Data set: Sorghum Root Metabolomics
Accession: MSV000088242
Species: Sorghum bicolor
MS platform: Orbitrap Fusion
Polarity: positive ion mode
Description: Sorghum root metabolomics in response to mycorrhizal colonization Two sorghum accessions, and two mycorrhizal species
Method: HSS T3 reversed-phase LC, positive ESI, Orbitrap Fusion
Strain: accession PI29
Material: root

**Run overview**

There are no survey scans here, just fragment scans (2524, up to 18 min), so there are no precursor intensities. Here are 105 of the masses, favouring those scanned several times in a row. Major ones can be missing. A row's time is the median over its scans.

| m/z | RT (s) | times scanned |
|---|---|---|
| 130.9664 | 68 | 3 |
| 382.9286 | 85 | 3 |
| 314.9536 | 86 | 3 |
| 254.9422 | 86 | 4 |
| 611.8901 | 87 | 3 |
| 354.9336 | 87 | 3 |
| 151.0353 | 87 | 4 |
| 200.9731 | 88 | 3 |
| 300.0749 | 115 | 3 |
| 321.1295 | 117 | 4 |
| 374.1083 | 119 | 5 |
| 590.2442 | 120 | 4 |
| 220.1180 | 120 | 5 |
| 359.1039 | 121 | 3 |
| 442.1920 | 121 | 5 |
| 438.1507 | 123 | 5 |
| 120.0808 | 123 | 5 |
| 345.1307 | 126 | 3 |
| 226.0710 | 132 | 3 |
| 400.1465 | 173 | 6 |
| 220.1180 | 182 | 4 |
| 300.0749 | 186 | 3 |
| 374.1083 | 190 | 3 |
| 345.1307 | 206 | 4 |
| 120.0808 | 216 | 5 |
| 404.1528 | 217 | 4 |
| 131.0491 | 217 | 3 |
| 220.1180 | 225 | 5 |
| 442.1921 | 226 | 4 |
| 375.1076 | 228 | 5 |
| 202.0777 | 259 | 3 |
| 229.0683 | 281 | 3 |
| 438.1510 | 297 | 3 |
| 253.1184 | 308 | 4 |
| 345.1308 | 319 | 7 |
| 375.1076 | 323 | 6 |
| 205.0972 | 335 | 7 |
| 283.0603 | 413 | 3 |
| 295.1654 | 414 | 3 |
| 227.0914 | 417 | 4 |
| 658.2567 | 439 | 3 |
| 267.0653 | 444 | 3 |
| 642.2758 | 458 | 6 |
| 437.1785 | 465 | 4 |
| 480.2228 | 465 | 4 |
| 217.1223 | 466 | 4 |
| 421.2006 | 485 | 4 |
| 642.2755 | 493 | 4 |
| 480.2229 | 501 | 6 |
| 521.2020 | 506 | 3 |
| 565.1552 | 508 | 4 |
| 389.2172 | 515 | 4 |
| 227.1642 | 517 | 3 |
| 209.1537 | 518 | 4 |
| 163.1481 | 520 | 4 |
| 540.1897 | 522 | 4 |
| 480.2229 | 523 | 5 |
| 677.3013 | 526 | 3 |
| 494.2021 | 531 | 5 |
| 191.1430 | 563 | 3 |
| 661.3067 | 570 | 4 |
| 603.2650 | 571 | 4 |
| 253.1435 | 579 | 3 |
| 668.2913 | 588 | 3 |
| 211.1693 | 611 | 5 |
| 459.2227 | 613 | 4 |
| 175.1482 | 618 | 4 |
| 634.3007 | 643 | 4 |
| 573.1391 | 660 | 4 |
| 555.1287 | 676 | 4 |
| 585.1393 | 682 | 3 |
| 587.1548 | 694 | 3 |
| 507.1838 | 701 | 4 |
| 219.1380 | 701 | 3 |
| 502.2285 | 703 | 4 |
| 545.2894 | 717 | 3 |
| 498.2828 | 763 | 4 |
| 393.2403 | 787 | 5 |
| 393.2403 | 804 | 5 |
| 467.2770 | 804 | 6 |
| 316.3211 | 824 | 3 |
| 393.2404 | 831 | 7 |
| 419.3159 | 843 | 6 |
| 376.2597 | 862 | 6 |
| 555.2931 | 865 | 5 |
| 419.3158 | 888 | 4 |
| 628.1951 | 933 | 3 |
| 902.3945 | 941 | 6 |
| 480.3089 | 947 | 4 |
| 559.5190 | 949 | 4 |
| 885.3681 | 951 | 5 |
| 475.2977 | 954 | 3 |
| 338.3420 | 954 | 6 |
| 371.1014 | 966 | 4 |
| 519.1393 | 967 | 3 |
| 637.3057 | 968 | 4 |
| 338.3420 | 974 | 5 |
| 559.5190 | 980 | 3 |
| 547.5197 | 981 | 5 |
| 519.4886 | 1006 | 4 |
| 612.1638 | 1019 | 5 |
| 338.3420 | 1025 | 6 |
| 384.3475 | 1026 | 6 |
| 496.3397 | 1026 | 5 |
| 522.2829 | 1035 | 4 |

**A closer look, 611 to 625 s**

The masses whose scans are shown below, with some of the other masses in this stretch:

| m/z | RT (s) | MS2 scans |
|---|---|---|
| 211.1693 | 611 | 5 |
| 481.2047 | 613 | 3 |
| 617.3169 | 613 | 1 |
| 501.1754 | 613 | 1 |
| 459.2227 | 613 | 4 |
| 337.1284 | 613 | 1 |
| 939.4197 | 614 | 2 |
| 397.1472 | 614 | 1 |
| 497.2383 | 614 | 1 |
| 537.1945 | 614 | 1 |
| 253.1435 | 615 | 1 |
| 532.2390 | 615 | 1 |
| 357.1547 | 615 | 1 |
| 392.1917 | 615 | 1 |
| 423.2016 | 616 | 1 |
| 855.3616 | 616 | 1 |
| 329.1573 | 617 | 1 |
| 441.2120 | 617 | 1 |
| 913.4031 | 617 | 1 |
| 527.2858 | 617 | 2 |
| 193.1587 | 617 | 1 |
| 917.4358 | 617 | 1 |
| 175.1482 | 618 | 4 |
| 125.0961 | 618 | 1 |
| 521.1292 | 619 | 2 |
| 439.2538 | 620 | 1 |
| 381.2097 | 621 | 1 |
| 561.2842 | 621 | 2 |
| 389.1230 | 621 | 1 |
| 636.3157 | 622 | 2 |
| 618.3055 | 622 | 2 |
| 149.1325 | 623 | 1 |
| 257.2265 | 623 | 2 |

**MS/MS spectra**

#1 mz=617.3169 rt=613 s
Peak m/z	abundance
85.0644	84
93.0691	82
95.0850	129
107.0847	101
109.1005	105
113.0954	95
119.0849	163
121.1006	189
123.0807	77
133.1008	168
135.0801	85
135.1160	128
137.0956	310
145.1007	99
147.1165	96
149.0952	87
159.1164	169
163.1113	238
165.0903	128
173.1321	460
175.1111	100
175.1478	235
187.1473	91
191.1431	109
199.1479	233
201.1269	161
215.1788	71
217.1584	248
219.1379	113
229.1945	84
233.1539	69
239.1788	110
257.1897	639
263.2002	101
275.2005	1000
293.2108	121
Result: The ion is C30H49O13+. (p = 0.97).
Peak formulas, by exact mass: 293.2108: C18H29O3+; 275.2005: C18H27O2+; 263.2002: C17H27O2+; 257.1897: C18H25O+; 239.1788: C18H23+; 229.1945: C17H25+; 219.1379: C14H19O2+; 217.1584: C15H21O+; 215.1788: C16H23+; 201.1269: C14H17O+; 199.1479: C15H19+; 191.1431: C13H19O+; 187.1473: C14H19+; 175.1478: C13H19+; 175.1111: C12H15O+; 173.1321: C13H17+; 165.0903: C10H13O2+; 163.1113: C11H15O+; 159.1164: C12H15+; 149.0952: C10H13O+; 147.1165: C11H15+; 145.1007: C11H13+; 137.0956: C9H13O+; 135.1160: C10H15+; 135.0801: C9H11O+; 133.1008: C10H13+; 123.0807: C8H11O+; 121.1006: C9H13+; 119.0849: C9H11+; 113.0954: C7H13O+; 109.1005: C8H13+; 107.0847: C8H11+; 95.0850: C7H11+; 93.0691: C7H9+; 85.0644: C5H9O+

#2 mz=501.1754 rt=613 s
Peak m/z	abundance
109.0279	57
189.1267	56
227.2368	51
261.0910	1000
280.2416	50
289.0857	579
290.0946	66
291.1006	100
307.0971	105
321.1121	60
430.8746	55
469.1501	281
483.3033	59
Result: C26H29O10+; most likely C26H28O10 as [M+H]+. No structure assigned. (p = 0.75).
Peak formulas, by exact mass: 291.1006: C19H15O3+; 289.0857: C19H13O3+; 261.0910: C18H13O2+; 189.1267: C13H17O+; 109.0279: C6H5O2+

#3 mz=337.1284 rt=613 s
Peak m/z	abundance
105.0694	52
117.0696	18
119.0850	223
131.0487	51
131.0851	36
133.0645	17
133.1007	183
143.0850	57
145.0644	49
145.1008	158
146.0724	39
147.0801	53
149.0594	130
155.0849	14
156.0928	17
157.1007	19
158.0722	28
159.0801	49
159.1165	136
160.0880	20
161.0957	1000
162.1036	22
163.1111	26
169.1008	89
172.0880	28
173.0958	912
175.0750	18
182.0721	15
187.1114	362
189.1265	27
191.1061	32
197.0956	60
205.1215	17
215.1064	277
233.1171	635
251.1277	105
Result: C17H21O7+; most likely C17H20O7 as [M+H]+. No structure assigned. (p = 0.96).
Peak formulas, by exact mass: 251.1277: C14H19O4+; 233.1171: C14H17O3+; 215.1064: C14H15O2+; 197.0956: C14H13O+; 187.1114: C13H15O+; 173.0958: C12H13O+; 169.1008: C13H13+; 161.0957: C11H13O+; 159.1165: C12H15+; 159.0801: C11H11O+; 149.0594: C9H9O2+; 147.0801: C10H11O+; 145.1008: C11H13+; 145.0644: C10H9O+; 143.0850: C11H11+; 133.1007: C10H13+; 131.0487: C9H7O+; 119.0850: C9H11+; 105.0694: C8H9+

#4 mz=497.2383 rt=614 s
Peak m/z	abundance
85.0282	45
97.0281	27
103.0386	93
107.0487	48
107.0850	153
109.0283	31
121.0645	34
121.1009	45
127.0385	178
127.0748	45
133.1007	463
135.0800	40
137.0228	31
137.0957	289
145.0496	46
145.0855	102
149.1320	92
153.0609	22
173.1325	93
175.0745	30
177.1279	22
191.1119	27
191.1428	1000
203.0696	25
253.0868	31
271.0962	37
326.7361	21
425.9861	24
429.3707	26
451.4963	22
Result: The ion is C25H37O10+. (p = 1.00).
Peak formulas, by exact mass: 191.1428: C13H19O+; 173.1325: C13H17+; 149.1320: C11H17+; 145.0855: C7H13O3+; 145.0496: C6H9O4+; 137.0957: C9H13O+; 133.1007: C10H13+; 127.0748: C7H11O2+; 127.0385: C6H7O3+; 121.1009: C9H13+; 107.0850: C8H11+; 107.0487: C7H7O+; 103.0386: C4H7O3+; 85.0282: C4H5O2+

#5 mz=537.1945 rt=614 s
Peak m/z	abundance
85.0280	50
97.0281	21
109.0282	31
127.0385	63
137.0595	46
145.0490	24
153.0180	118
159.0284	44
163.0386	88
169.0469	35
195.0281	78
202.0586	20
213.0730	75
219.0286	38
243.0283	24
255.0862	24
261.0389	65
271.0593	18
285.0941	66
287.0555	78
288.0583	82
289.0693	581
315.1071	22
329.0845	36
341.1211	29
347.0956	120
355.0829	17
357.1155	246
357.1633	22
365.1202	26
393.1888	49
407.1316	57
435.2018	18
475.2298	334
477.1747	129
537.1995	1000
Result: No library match. No confident formula. Low-mass fragments fit 159.0284 C6H7O5+, 137.0595 C8H9O2+, 127.0385 C6H7O3+, 109.0282 C6H5O2+, 85.0280 C4H5O2+.

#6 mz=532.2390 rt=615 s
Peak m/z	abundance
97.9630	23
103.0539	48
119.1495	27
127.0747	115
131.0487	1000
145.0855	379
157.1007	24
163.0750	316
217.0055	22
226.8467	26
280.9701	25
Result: Ion C24H38NO12+; neutral C24H34O12, RDBE 8; structure open.
Peak formulas, by exact mass: 163.0750: C10H11O2+; 145.0855: C7H13O3+; 131.0487: C9H7O+; 127.0747: C7H11O2+; 103.0539: C8H7+

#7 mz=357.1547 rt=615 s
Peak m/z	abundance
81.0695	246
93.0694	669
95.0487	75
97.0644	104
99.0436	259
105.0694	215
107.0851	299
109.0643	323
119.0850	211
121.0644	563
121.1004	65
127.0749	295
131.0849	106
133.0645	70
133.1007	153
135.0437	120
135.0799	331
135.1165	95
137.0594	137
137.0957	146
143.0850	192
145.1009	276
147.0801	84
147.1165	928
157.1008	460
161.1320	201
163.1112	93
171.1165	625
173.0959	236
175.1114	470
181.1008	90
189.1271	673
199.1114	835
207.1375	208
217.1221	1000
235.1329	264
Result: C17H25O8+; most likely C17H24O8 as [M+H]+. No structure assigned. (p = 0.81).
Peak formulas, by exact mass: 235.1329: C14H19O3+; 217.1221: C14H17O2+; 207.1375: C13H19O2+; 199.1114: C14H15O+; 189.1271: C13H17O+; 181.1008: C14H13+; 175.1114: C12H15O+; 173.0959: C12H13O+; 171.1165: C13H15+; 163.1112: C11H15O+; 161.1320: C12H17+; 157.1008: C12H13+; 147.1165: C11H15+; 147.0801: C10H11O+; 145.1009: C11H13+; 143.0850: C11H11+; 137.0957: C9H13O+; 137.0594: C8H9O2+; 135.1165: C10H15+; 135.0799: C9H11O+; 135.0437: C8H7O2+; 133.1007: C10H13+; 133.0645: C9H9O+; 131.0849: C10H11+; 127.0749: C7H11O2+; 121.1004: C9H13+; 121.0644: C8H9O+; 119.0850: C9H11+; 109.0643: C7H9O+; 107.0851: C8H11+; 105.0694: C8H9+; 99.0436: C5H7O2+; 97.0644: C6H9O+; 95.0487: C6H7O+; 93.0694: C7H9+; 81.0695: C6H9+

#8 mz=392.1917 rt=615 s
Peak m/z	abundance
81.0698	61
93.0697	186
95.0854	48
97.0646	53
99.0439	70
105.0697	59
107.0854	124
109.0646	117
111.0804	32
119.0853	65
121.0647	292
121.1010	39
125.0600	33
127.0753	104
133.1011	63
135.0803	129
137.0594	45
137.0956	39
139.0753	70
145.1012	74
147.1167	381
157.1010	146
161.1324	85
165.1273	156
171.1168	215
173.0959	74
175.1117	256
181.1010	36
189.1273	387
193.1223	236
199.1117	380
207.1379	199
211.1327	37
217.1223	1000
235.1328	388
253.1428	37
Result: Likely CC(CC=CCC(C)C(CC(=O)O)OC(=O)CC(=O)O)C(O)CC(=O)O or a close isomer (C17H26O9, [M+NH4]+). (p = 0.73).
Peak formulas, by exact mass: 235.1328: C14H19O3+; 217.1223: C14H17O2+; 207.1379: C13H19O2+; 199.1117: C14H15O+; 193.1223: C12H17O2+; 189.1273: C13H17O+; 175.1117: C12H15O+; 173.0959: C12H13O+; 171.1168: C13H15+; 165.1273: C11H17O+; 161.1324: C12H17+; 157.1010: C12H13+; 147.1167: C11H15+; 145.1012: C11H13+; 139.0753: C8H11O2+; 137.0594: C8H9O2+; 135.0803: C9H11O+; 133.1011: C10H13+; 127.0753: C7H11O2+; 121.0647: C8H9O+; 119.0853: C9H11+; 109.0646: C7H9O+; 107.0854: C8H11+; 105.0697: C8H9+; 99.0439: C5H7O2+; 97.0646: C6H9O+; 95.0854: C7H11+; 93.0697: C7H9+; 81.0698: C6H9+

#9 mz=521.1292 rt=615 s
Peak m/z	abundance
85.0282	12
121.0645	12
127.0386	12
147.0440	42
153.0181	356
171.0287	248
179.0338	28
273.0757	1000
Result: The ion is C24H25O13+. (p = 1.00).
Peak formulas, by exact mass: 273.0757: C15H13O5+; 171.0287: C7H7O5+; 153.0181: C7H5O4+; 147.0440: C9H7O2+

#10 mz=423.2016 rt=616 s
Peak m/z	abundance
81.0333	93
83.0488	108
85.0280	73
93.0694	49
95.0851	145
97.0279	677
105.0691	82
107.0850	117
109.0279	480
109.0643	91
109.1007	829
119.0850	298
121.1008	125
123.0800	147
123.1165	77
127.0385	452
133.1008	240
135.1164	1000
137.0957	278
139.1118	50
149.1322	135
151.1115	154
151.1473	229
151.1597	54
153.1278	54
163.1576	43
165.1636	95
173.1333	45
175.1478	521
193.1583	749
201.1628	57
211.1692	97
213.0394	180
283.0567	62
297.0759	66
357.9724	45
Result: The ion is C22H31O8+. (p = 0.99).
Peak formulas, by exact mass: 213.0394: C9H9O6+; 211.1692: C13H23O2+; 201.1628: C15H21+; 193.1583: C13H21O+; 175.1478: C13H19+; 165.1636: C12H21+; 153.1278: C10H17O+; 151.1473: C11H19+; 151.1115: C10H15O+; 149.1322: C11H17+; 139.1118: C9H15O+; 137.0957: C9H13O+; 135.1164: C10H15+; 133.1008: C10H13+; 127.0385: C6H7O3+; 123.1165: C9H15+; 123.0800: C8H11O+; 121.1008: C9H13+; 119.0850: C9H11+; 109.1007: C8H13+; 109.0643: C7H9O+; 109.0279: C6H5O2+; 107.0850: C8H11+; 105.0691: C8H9+; 97.0279: C5H5O2+; 95.0851: C7H11+; 93.0694: C7H9+; 85.0280: C4H5O2+; 83.0488: C5H7O+; 81.0333: C5H5O+

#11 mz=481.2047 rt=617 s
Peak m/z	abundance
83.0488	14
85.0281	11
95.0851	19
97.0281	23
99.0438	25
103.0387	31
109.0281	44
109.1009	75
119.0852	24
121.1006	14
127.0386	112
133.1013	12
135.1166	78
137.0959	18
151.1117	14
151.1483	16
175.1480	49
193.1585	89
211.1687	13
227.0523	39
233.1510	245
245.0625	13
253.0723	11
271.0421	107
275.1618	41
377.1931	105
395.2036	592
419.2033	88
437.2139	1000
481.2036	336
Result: C22H34NaO10+; most likely C22H34O10 as [M+Na]+. No structure assigned. (p = 0.94).
Possible structures for C22H34O10 [M+Na]+ (probability): CC1=CC(=O)CC(C)(C)C1CCC(C)OC1OC(COC(=O)CC(=O)O)C(O)C(O)C1O, p=35%; other, p=65%
Peak formulas, by exact mass: 481.2036: C22H34NaO10+ (precursor); 437.2139: C21H34NaO8+; 419.2033: C21H32NaO7+; 395.2036: C19H32NaO7+; 377.1931: C19H30NaO6+; 275.1618: C15H24NaO3+; 271.0421: C9H12NaO8+; 233.1510: C13H22NaO2+; 193.1585: C13H21O+; 175.1480: C13H19+; 135.1166: C10H15+; 127.0386: C6H7O3+; 109.1009: C8H13+; 109.0281: C6H5O2+

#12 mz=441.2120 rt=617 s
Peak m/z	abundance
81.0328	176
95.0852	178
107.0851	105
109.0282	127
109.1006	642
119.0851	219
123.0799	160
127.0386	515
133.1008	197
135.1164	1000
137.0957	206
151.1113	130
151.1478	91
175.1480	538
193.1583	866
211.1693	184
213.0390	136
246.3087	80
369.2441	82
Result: The ion is C22H33O9+. (p = 0.99).
Peak formulas, by exact mass: 213.0390: C9H9O6+; 211.1693: C13H23O2+; 193.1583: C13H21O+; 175.1480: C13H19+; 151.1478: C11H19+; 151.1113: C10H15O+; 137.0957: C9H13O+; 135.1164: C10H15+; 133.1008: C10H13+; 127.0386: C6H7O3+; 123.0799: C8H11O+; 119.0851: C9H11+; 109.1006: C8H13+; 109.0282: C6H5O2+; 107.0851: C8H11+; 95.0852: C7H11+; 81.0328: C5H5O+

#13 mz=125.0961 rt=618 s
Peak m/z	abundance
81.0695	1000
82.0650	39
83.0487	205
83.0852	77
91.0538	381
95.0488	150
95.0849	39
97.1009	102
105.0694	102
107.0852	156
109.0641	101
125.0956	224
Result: C8H13O+; most likely C8H12O as [M+H]+. No structure assigned. (p = 0.92).
Possible structures for C8H12O [M+H]+ (probability): 3,4-dimethyl-2-methylidenecyclopentan-1-one, C=C1C(=O)CC(C)C1C, p=6%; 4,4-dimethyl-2-methylidenecyclopentan-1-one, C=C1CC(C)(C)CC1=O, p=4%; other, p=90%
Peak formulas, by exact mass: 125.0956: C8H13O+ (precursor); 109.0641: C7H9O+; 107.0852: C8H11+; 97.1009: C7H13+; 95.0488: C6H7O+; 91.0538: C7H7+; 83.0852: C6H11+; 83.0487: C5H7O+; 81.0695: C6H9+

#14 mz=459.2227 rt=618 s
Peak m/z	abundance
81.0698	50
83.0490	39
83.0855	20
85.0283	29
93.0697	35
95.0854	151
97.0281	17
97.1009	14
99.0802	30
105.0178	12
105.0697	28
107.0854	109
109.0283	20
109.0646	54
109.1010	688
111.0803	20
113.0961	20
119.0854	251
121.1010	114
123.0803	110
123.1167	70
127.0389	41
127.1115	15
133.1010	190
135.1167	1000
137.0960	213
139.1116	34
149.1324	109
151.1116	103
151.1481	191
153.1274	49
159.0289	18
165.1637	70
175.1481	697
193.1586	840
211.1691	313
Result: Elutes with scan 11, and the two masses fit one molecule, C22H34O10, as [M+Na]+ there and [M+H]+ here. [M+H]+ of C22H34O10; a weak lead is CC1=CC(=O)CC(C)(C)C1CCC(C)OC1OC(COC(=O)CC(=O)O)C(O)C(O)C1O or something close to it. (p = 0.69). Class: Fatty Acyls.
Peak formulas, by exact mass: 211.1691: C13H23O2+; 193.1586: C13H21O+; 175.1481: C13H19+; 165.1637: C12H21+; 153.1274: C10H17O+; 151.1481: C11H19+; 151.1116: C10H15O+; 149.1324: C11H17+; 137.0960: C9H13O+; 135.1167: C10H15+; 133.1010: C10H13+; 127.0389: C6H7O3+; 123.1167: C9H15+; 123.0803: C8H11O+; 121.1010: C9H13+; 119.0854: C9H11+; 109.1010: C8H13+; 109.0646: C7H9O+; 107.0854: C8H11+; 95.0854: C7H11+; 81.0698: C6H9+

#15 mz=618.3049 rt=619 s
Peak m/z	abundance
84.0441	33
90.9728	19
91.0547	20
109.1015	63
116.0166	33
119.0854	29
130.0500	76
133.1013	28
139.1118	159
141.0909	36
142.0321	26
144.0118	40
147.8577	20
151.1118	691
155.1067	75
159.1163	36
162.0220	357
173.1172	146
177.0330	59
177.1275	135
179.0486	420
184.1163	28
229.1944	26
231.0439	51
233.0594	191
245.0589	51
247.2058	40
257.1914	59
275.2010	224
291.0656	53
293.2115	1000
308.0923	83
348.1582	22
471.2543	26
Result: The ion is C28H48N3O10S+. (p = 0.97).
Peak formulas, by exact mass: 247.2058: C17H27O+; 233.0594: C16H9O2+; 177.1275: C12H17O+; 173.1172: C9H17O3+; 162.0220: C5H8NO3S+; 155.1067: C9H15O2+; 151.1118: C10H15O+; 139.1118: C9H15O+; 130.0500: C5H8NO3+; 109.1015: C8H13+

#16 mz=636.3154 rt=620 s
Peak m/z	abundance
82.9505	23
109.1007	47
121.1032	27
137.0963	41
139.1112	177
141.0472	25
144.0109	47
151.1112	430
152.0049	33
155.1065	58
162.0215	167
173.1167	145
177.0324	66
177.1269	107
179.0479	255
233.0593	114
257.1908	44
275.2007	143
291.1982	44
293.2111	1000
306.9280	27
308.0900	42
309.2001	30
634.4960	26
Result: The ion is C28H50N3O11S+. (p = 0.95). Class: Carboxylic acids and derivatives.
Peak formulas, by exact mass: 293.2111: C18H29O3+; 291.1982: C15H31O3S+; 233.0593: C16H9O2+; 177.1269: C12H17O+; 173.1167: C9H17O3+; 162.0215: C5H8NO3S+; 155.1065: C9H15O2+; 151.1112: C10H15O+; 144.0109: C5H6NO2S+; 139.1112: C9H15O+; 137.0963: C9H13O+; 109.1007: C8H13+

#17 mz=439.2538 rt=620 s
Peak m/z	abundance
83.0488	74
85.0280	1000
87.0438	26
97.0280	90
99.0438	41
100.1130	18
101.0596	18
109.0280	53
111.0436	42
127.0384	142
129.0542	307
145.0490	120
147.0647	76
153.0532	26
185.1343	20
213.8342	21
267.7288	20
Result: C20H39O10+; most likely C20H38O10 as [M+H]+. No structure assigned. (p = 0.97).
Possible structures for C20H38O10 [M+H]+ (probability): CCCCCCCCOC1OC(CO)C(O)C(O)C1OC1OC(C)C(O)C(O)C1O, p=11%; CCCCCCCCOC1OC(CO)C(OC2OC(C)C(O)C(O)C2O)C(O)C1O, p=4%; CCCCCCCCOC1OC(COC2OC(C)C(O)C(O)C2O)C(O)C(O)C1O, p=4%; CCCCCCCCOC1OC(CO)C(O)C(OC2OC(C)C(O)C(O)C2O)C1O, p=3%; other, p=78%
Peak formulas, by exact mass: 147.0647: C6H11O4+; 145.0490: C6H9O4+; 129.0542: C6H9O3+; 127.0384: C6H7O3+; 111.0436: C6H7O2+; 109.0280: C6H5O2+; 99.0438: C5H7O2+; 97.0280: C5H5O2+; 85.0280: C4H5O2+; 83.0488: C5H7O+

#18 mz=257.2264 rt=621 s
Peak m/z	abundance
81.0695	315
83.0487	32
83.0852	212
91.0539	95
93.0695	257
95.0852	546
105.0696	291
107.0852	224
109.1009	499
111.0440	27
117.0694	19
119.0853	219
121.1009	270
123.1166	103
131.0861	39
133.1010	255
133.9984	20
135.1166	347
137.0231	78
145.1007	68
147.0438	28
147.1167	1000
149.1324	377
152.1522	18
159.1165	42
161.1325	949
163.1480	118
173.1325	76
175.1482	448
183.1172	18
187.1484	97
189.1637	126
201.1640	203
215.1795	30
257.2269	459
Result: The ion is C19H29+. (p = 1.00). Class: Steroids and steroid derivatives.
Possible structures (probability): Androstane-3,17-diol, CC12CCC3C(CCC4CC(O)CCC43C)C1CCC2O as [M+H-2H2O]+, p=11%; CC12CCCC1C1CC=C3CC(O)CCC3(C)C1CC2 as [M+H-H2O]+, p=9%; CC12CCCC=C1CCC1C2CCC2(C)C(O)CCC12 as [M+H-H2O]+, p=9%; other, p=71%
Peak formulas, by exact mass: 257.2269: C19H29+ (precursor); 201.1640: C15H21+; 189.1637: C14H21+; 187.1484: C14H19+; 175.1482: C13H19+; 173.1325: C13H17+; 163.1480: C12H19+; 161.1325: C12H17+; 159.1165: C12H15+; 149.1324: C11H17+; 147.1167: C11H15+; 145.1007: C11H13+; 135.1166: C10H15+; 133.1010: C10H13+; 123.1166: C9H15+; 121.1009: C9H13+; 119.0853: C9H11+; 109.1009: C8H13+; 107.0852: C8H11+; 105.0696: C8H9+; 95.0852: C7H11+; 93.0695: C7H9+; 91.0539: C7H7+; 83.0852: C6H11+; 81.0695: C6H9+

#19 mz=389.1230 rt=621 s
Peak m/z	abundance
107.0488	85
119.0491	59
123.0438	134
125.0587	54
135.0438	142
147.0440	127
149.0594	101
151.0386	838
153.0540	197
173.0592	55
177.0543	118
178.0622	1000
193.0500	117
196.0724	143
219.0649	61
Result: C20H21O8+; most likely C20H20O8 as [M+H]+. No structure assigned. (p = 0.85).
Possible structures for C20H20O8 [M+H]+ (probability): COc1cc(C2Oc3cc(C=CC=O)cc(OC)c3OC2CO)cc(O)c1O, p=14%; other, p=86%
Peak formulas, by exact mass: 219.0649: C12H11O4+; 196.0724: C10H12O4+•; 178.0622: C10H10O3+•; 177.0543: C10H9O3+; 173.0592: C11H9O2+; 153.0540: C8H9O3+; 151.0386: C8H7O3+; 149.0594: C9H9O2+; 147.0440: C9H7O2+; 135.0438: C8H7O2+; 125.0587: C7H9O2+; 123.0438: C7H7O2+; 119.0491: C8H7O+; 107.0488: C7H7O+

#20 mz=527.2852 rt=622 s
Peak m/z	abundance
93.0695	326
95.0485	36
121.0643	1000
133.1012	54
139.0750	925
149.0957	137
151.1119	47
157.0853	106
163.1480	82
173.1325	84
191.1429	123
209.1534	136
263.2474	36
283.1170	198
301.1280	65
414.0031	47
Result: The ion is C27H43O10+. (p = 0.95).
Peak formulas, by exact mass: 301.1280: C14H21O7+; 283.1170: C14H19O6+; 209.1534: C13H21O2+; 191.1429: C13H19O+; 173.1325: C13H17+; 163.1480: C12H19+; 157.0853: C8H13O3+; 151.1119: C10H15O+; 149.0957: C10H13O+; 139.0750: C8H11O2+; 133.1012: C10H13+; 121.0643: C8H9O+; 93.0695: C7H9+

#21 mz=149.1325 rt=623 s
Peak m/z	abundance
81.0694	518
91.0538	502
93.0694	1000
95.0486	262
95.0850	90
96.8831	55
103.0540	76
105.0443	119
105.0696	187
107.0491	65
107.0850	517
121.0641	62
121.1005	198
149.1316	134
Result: The ion is C11H17+. (p = 1.00).
Peak formulas, by exact mass: 149.1316: C11H17+ (precursor); 121.1005: C9H13+; 107.0850: C8H11+; 105.0696: C8H9+; 95.0850: C7H11+; 93.0694: C7H9+; 91.0538: C7H7+; 81.0694: C6H9+

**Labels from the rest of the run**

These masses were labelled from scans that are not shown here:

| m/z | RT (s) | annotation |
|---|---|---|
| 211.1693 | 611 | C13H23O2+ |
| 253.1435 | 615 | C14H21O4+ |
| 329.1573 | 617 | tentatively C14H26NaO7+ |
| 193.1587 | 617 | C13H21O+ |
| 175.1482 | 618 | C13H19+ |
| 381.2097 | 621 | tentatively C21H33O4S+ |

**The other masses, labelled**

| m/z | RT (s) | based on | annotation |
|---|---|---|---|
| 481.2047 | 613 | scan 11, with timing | probably [M+Na]+ of the molecule that gives 459.2227 (C22H34O10) |
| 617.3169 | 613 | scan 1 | C30H49O13+ |
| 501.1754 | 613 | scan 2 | probably C26H28O10 [M+H]+ |
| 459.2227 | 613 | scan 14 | tentatively CC1=CC(=O)CC(C)(C)C1CCC(C)OC1OC(COC(=O)CC(=O)O)C(O)C(O)C1O or an isomer, C22H34O10 [M+H]+ |
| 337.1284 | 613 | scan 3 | probably C17H20O7 [M+H]+ |
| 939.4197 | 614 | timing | probably [2M+Na]+ of the molecule that gives 459.2227 (C22H34O10) |
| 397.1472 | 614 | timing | probably [M+Na]+ of the molecule that gives 392.1917 (C17H26O9) |
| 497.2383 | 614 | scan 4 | C25H37O10+ |
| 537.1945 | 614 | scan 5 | no label |
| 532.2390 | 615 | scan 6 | C24H38NO12+ |
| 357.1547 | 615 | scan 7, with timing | probably [M+H-H2O]+ of the molecule that gives 392.1917 (C17H26O9) |
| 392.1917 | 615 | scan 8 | likely CC(CC=CCC(C)C(CC(=O)O)OC(=O)CC(=O)O)C(O)CC(=O)O or an isomer, C17H26O9 [M+NH4]+ |
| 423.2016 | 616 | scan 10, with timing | probably [M+H-2H2O]+ of the molecule that gives 459.2227 (C22H34O10) |
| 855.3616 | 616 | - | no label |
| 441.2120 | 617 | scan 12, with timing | probably [M+H-H2O]+ of the molecule that gives 459.2227 (C22H34O10) |
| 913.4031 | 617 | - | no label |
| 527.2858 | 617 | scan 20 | C27H43O10+ |
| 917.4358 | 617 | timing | probably [2M+H]+ of the molecule that gives 459.2227 (C22H34O10) |
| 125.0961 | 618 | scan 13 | probably C8H12O [M+H]+ |
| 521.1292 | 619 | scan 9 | C24H25O13+ |
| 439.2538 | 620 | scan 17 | probably C20H38O10 [M+H]+ |
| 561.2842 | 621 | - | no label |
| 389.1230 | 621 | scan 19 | probably C20H20O8 [M+H]+ |
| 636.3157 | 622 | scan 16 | C28H50N3O11S+ |
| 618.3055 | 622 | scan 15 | C28H48N3O10S+ |
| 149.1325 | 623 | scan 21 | C11H17+ |
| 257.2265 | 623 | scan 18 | C19H29+ |

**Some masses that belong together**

- At 613 s, 6 masses probably come from one molecule, tentatively CC1=CC(=O)CC(C)(C)C1CCC(C)OC1OC(COC(=O)CC(=O)O)C(O)C(O)C1O or an isomer (C22H34O10): 459.2227 [M+H]+, 481.2047 [M+Na]+, 441.2120 [M+H-H2O]+, 423.2016 [M+H-2H2O]+, 917.4358 [2M+H]+ and 939.4197 [2M+Na]+.
- At 615 s, 3 masses probably come from one molecule, likely CC(CC=CCC(C)C(CC(=O)O)OC(=O)CC(=O)O)C(O)CC(=O)O or an isomer (C17H26O9): 392.1917 [M+NH4]+, 397.1472 [M+Na]+ and 357.1547 [M+H-H2O]+.